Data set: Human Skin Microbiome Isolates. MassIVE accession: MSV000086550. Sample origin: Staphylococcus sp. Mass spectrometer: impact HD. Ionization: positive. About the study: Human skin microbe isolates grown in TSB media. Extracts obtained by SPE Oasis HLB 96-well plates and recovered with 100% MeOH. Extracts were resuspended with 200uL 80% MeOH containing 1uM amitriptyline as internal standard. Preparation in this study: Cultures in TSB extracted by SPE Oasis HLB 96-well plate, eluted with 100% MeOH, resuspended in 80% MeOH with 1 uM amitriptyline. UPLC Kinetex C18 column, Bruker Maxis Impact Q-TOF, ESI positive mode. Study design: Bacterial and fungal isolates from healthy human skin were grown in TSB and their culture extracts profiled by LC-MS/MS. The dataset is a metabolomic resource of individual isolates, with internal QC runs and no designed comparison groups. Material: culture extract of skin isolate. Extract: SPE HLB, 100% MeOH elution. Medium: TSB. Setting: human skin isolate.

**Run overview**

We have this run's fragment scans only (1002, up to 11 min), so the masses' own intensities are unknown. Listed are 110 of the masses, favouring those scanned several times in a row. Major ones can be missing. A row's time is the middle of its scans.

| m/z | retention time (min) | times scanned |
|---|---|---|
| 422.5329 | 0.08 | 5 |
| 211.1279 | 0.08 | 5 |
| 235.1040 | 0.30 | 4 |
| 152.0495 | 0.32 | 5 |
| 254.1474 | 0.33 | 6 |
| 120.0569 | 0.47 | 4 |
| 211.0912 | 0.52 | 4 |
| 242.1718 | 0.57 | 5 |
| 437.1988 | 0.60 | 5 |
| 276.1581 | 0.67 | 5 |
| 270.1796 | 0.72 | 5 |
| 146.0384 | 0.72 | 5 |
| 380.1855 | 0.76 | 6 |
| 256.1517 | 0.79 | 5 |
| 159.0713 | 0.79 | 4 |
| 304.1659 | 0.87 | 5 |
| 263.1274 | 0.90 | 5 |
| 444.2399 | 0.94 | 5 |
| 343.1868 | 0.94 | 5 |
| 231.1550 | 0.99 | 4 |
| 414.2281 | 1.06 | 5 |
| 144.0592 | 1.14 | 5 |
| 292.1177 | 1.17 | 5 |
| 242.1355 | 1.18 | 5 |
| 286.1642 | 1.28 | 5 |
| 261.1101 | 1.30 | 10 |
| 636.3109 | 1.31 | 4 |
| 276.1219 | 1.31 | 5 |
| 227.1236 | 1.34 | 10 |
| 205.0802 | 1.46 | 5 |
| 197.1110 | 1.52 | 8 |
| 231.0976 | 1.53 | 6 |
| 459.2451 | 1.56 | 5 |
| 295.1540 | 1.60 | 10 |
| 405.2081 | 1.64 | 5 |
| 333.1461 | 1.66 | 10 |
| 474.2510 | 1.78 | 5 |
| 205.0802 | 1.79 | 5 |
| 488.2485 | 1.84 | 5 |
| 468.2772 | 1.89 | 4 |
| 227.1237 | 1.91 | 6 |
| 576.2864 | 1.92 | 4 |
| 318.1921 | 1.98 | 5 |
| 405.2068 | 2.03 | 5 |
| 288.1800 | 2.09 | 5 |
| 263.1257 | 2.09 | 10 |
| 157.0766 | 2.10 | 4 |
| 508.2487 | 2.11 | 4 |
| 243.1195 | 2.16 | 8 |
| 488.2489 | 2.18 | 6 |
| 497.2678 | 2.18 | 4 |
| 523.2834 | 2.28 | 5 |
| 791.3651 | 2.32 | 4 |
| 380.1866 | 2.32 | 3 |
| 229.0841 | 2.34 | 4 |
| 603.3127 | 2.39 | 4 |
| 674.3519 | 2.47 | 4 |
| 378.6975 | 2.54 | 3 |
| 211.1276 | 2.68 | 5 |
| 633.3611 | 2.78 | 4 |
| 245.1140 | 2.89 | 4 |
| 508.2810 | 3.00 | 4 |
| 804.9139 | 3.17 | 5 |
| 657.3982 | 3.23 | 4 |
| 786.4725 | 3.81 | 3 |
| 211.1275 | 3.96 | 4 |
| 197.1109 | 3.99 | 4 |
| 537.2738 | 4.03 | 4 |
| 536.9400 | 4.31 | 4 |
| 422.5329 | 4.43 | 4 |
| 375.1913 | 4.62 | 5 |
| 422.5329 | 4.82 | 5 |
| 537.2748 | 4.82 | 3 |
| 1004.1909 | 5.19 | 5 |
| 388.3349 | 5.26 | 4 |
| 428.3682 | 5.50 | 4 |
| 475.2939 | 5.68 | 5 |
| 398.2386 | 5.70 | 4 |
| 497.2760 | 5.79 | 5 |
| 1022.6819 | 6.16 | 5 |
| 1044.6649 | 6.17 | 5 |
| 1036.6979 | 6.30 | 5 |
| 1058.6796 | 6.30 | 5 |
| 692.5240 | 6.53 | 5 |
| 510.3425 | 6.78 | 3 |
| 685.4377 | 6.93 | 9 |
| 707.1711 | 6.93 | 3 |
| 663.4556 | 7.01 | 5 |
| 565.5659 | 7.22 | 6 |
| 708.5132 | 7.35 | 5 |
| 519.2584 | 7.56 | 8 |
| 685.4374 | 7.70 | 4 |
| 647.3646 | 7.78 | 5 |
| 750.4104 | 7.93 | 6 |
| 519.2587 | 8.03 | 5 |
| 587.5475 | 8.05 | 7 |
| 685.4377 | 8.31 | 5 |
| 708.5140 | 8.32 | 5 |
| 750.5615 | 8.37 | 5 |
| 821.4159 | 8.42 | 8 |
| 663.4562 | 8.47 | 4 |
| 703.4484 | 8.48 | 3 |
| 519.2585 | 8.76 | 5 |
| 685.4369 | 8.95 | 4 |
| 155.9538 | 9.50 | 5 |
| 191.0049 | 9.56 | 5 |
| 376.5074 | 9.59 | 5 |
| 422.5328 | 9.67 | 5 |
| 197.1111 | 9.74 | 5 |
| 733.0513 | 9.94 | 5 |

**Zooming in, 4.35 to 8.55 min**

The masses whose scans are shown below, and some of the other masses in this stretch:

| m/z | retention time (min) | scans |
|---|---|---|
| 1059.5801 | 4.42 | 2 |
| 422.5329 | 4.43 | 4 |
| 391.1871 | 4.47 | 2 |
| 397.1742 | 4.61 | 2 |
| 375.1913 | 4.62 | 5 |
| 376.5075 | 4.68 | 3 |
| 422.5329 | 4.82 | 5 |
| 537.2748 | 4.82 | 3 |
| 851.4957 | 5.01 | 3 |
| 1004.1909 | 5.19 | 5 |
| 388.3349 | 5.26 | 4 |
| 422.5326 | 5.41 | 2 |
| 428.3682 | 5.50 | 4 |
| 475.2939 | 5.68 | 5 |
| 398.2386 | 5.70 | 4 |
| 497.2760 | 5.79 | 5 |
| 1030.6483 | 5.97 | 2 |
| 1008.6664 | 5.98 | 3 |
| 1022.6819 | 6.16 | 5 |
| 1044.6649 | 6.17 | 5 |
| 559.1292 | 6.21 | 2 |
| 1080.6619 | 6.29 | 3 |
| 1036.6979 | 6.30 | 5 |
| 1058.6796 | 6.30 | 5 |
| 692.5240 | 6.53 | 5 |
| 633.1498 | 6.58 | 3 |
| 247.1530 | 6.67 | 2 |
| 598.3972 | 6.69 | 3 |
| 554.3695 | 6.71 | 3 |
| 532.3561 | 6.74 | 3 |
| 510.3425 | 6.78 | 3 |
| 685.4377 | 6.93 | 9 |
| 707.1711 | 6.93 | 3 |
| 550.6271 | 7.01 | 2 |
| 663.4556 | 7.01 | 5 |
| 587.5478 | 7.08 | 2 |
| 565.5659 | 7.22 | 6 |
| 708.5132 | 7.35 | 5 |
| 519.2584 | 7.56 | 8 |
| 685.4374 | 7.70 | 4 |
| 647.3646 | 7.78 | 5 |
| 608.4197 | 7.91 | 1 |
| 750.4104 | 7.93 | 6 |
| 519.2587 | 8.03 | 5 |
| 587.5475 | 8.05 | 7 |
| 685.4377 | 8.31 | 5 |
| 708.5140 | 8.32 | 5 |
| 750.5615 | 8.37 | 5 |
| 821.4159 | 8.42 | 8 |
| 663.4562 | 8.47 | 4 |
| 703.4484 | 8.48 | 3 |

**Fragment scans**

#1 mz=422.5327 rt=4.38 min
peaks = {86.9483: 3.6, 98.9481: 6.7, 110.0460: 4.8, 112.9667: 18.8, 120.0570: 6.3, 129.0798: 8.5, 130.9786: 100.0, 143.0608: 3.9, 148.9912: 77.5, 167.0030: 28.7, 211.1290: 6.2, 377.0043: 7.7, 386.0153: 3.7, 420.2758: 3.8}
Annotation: Reads as inorganic or metal-containing ion. Estimated probability 0.80.

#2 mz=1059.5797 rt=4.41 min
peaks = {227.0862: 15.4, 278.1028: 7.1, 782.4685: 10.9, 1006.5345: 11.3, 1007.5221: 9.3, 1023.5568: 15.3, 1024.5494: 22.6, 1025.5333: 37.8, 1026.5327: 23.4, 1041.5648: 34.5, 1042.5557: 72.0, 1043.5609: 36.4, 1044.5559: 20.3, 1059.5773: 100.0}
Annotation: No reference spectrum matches. No confident formula. Mass differences fit H2O to 1041.5648, 2 H2O to 1023.5568.

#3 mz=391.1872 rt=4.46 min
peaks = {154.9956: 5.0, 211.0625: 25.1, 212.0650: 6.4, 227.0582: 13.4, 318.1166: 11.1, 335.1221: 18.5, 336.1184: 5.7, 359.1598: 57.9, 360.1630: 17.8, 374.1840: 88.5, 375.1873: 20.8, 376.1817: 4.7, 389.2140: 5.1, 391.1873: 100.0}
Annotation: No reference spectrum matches. Candidate ion formulas, none certain: C20H27N2O6+, score 0.09. Mass differences fit CH4O to 359.1598.

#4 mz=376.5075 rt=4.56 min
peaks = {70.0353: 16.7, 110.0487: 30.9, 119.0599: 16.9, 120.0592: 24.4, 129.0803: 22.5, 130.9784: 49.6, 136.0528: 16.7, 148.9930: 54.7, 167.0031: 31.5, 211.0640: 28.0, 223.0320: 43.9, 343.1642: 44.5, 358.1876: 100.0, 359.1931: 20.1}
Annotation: Reads as inorganic or metal-containing ion. A better scan would help confirm this. Estimated probability 0.78.

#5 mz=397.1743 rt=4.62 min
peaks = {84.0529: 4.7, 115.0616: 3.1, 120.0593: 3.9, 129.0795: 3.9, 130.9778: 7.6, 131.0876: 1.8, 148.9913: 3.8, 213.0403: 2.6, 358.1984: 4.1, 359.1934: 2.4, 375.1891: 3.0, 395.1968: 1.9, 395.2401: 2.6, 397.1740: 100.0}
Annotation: Ion formula probably C20H26N2NaO5+. A better scan would help confirm this.

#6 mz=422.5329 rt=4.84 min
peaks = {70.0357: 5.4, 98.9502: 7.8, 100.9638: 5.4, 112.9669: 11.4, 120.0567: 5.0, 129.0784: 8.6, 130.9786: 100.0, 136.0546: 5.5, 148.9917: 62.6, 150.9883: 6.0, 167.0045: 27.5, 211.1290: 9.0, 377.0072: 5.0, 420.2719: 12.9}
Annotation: Reads as inorganic or metal-containing ion. Estimated probability 0.80.

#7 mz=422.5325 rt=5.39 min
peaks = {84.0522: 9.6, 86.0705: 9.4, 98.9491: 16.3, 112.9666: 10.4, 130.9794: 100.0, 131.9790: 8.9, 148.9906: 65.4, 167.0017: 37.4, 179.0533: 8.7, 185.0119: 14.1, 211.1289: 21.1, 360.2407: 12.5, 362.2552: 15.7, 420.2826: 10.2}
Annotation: Reads as inorganic or metal-containing ion. Estimated probability 0.80.

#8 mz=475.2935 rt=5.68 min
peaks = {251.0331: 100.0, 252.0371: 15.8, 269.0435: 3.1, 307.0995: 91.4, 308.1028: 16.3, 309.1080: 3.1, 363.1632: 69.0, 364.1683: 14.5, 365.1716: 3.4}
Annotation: Ion formula probably C26H35N8O+. This ion alone may not settle the call. Much of the strong signal is not assigned to this ion.

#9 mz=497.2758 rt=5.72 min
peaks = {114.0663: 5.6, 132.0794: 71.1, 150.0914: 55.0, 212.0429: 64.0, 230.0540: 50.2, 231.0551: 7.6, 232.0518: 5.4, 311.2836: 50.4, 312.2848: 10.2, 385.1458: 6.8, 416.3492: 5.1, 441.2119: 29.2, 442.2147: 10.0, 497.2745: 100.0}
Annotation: Ion formula probably C27H37N4O5+. A better scan would help confirm this.

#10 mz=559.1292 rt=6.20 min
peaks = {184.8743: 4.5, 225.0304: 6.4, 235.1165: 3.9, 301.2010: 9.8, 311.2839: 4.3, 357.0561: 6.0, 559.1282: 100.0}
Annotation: Ion formula probably C26H25ClN6NaO3S+. A better scan would help confirm this.

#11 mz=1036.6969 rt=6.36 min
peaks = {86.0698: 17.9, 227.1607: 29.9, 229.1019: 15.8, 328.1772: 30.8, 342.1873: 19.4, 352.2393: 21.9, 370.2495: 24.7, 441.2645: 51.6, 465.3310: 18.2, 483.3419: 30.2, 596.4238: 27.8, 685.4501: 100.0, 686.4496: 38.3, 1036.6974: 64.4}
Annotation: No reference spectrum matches. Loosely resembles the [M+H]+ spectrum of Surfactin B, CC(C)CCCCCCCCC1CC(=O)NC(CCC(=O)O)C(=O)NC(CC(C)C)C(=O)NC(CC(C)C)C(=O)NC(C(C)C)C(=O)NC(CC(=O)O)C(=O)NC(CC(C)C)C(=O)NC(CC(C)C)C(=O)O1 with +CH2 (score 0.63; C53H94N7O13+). No confident formula.

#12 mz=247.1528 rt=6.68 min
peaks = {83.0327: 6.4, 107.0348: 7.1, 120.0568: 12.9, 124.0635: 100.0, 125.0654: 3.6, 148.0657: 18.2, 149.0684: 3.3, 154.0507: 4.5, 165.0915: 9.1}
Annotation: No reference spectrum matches. No confident formula.

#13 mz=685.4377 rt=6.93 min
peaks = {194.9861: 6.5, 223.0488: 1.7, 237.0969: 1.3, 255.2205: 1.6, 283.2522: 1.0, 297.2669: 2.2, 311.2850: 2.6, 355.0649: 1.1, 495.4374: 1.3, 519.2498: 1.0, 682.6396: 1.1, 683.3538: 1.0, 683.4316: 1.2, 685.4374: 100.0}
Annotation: Ion formula C42H63NaO4P+; adduct and structure open. This ion alone may not settle the call.

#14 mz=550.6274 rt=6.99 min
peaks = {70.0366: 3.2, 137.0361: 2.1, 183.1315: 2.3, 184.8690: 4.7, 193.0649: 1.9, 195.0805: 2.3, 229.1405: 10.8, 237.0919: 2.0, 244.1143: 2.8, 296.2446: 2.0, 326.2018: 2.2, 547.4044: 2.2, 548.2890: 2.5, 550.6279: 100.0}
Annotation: Reads as inorganic or metal-containing ion. A better scan would help confirm this. Estimated probability 0.68.

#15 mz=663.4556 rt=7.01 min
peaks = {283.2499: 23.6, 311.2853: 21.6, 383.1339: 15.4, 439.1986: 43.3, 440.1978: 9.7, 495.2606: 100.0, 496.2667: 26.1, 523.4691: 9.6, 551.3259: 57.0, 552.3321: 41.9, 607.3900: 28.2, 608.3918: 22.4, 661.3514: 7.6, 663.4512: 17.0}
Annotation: Ion formula C42H64O4P+; adduct and structure open. A better scan would help confirm this. Much of the strong signal is not assigned to this ion.

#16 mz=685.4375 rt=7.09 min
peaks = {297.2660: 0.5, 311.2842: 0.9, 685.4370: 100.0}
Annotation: Ion formula probably C37H67O7P2+. A better scan would help confirm this.

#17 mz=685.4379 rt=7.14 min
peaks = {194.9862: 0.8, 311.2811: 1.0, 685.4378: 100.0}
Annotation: Ion formula probably C37H67O7P2+. A better scan would help confirm this.

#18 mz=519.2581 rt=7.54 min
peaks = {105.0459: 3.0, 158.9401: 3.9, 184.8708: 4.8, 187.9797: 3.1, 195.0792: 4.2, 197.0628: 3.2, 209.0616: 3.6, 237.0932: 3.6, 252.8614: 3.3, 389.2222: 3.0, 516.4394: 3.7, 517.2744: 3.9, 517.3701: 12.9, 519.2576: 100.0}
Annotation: Ion formula probably C27H34F3N4O3+.

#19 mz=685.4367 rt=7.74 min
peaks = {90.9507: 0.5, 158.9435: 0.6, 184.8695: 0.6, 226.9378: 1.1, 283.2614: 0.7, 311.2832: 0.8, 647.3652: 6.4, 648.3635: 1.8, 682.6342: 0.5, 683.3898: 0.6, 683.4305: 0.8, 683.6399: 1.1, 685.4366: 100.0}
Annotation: Ion formula probably C42H63NaO4P+. This ion alone may not settle the call.

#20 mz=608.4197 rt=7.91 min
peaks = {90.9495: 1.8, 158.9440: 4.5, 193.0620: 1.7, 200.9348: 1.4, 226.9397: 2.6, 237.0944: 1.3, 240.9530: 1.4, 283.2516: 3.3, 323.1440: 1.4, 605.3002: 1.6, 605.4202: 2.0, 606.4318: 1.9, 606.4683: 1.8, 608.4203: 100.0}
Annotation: Ion formula probably C31H64NO6P2+. A better scan would help confirm this.

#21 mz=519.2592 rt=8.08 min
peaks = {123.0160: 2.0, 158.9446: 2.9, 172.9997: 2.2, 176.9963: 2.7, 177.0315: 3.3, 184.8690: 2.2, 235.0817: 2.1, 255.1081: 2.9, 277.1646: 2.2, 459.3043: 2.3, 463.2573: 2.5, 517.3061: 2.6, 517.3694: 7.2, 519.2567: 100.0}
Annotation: Ion formula probably C27H34F3N4O3+. A better scan would help confirm this.

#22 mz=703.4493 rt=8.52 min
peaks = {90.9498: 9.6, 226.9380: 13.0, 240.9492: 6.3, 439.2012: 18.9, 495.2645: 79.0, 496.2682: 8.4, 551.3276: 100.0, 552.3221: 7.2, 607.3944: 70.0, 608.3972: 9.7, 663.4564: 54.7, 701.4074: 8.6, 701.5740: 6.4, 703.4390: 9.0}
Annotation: Ion formula probably C42H65NaO5P+. Estimated probability 0.87.
Peak assignments:
  439.2012 = C24H33NaO4P+
  703.4390 = C42H65NaO5P+ (precursor)

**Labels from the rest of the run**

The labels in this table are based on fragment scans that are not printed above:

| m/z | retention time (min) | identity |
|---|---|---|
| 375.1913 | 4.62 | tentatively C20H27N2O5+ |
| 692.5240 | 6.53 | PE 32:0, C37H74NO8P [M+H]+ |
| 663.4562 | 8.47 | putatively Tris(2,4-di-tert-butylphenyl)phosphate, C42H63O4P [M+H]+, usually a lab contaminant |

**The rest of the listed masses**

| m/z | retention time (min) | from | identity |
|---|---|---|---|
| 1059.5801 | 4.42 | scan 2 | unknown |
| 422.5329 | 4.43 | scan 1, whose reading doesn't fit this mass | unknown |
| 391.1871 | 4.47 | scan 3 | unknown |
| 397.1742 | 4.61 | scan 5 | tentatively C20H26N2NaO5+ |
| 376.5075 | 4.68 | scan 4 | probably an inorganic or metal-containing ion |
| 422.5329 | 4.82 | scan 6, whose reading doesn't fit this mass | unknown |
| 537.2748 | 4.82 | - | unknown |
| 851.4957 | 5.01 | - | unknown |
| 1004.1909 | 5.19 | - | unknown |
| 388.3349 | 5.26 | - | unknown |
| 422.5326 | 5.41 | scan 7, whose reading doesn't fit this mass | unknown |
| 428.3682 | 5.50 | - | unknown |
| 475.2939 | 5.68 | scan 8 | tentatively C26H35N8O+ (the spectrum may be mixed) |
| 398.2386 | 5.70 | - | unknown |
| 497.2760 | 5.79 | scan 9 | tentatively C27H37N4O5+ |
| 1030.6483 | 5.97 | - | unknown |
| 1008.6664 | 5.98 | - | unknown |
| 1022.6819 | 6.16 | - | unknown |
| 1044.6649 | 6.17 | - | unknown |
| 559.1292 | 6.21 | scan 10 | tentatively C26H25ClN6NaO3S+ |
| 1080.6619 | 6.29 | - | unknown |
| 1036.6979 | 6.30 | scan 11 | unknown |
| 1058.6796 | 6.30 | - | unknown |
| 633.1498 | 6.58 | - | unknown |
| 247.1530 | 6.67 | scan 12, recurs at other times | unknown (perhaps background, or a peak's tail) |
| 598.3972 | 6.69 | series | probably a PEG-type polymer or detergent, in a series with steps of C2H4O |
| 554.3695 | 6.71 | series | probably a PEG-type polymer or detergent, in a series with steps of C2H4O |
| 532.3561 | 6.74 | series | probably a PEG-type polymer or detergent, in a series with steps of C2H4O |
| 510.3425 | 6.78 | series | probably a PEG-type polymer or detergent, in a series with steps of C2H4O |
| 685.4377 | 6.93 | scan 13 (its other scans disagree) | probably C42H63NaO4P+ |
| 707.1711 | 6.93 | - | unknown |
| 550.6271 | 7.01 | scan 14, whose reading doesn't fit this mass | unknown |
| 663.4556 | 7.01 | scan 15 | probably C42H64O4P+ (the spectrum may be mixed) |
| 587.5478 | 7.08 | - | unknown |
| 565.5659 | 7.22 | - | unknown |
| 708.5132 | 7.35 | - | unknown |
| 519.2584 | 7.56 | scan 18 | tentatively C27H34F3N4O3+ |
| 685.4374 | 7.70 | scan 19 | tentatively C42H63NaO4P+ |
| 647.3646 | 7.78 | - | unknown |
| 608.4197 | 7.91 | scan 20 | tentatively C31H64NO6P2+ |
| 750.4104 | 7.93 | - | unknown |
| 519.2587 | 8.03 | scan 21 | tentatively C27H34F3N4O3+ |
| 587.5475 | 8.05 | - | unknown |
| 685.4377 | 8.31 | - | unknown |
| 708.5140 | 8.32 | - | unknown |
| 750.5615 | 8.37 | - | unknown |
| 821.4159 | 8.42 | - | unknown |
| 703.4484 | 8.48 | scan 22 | tentatively C42H65NaO5P+ |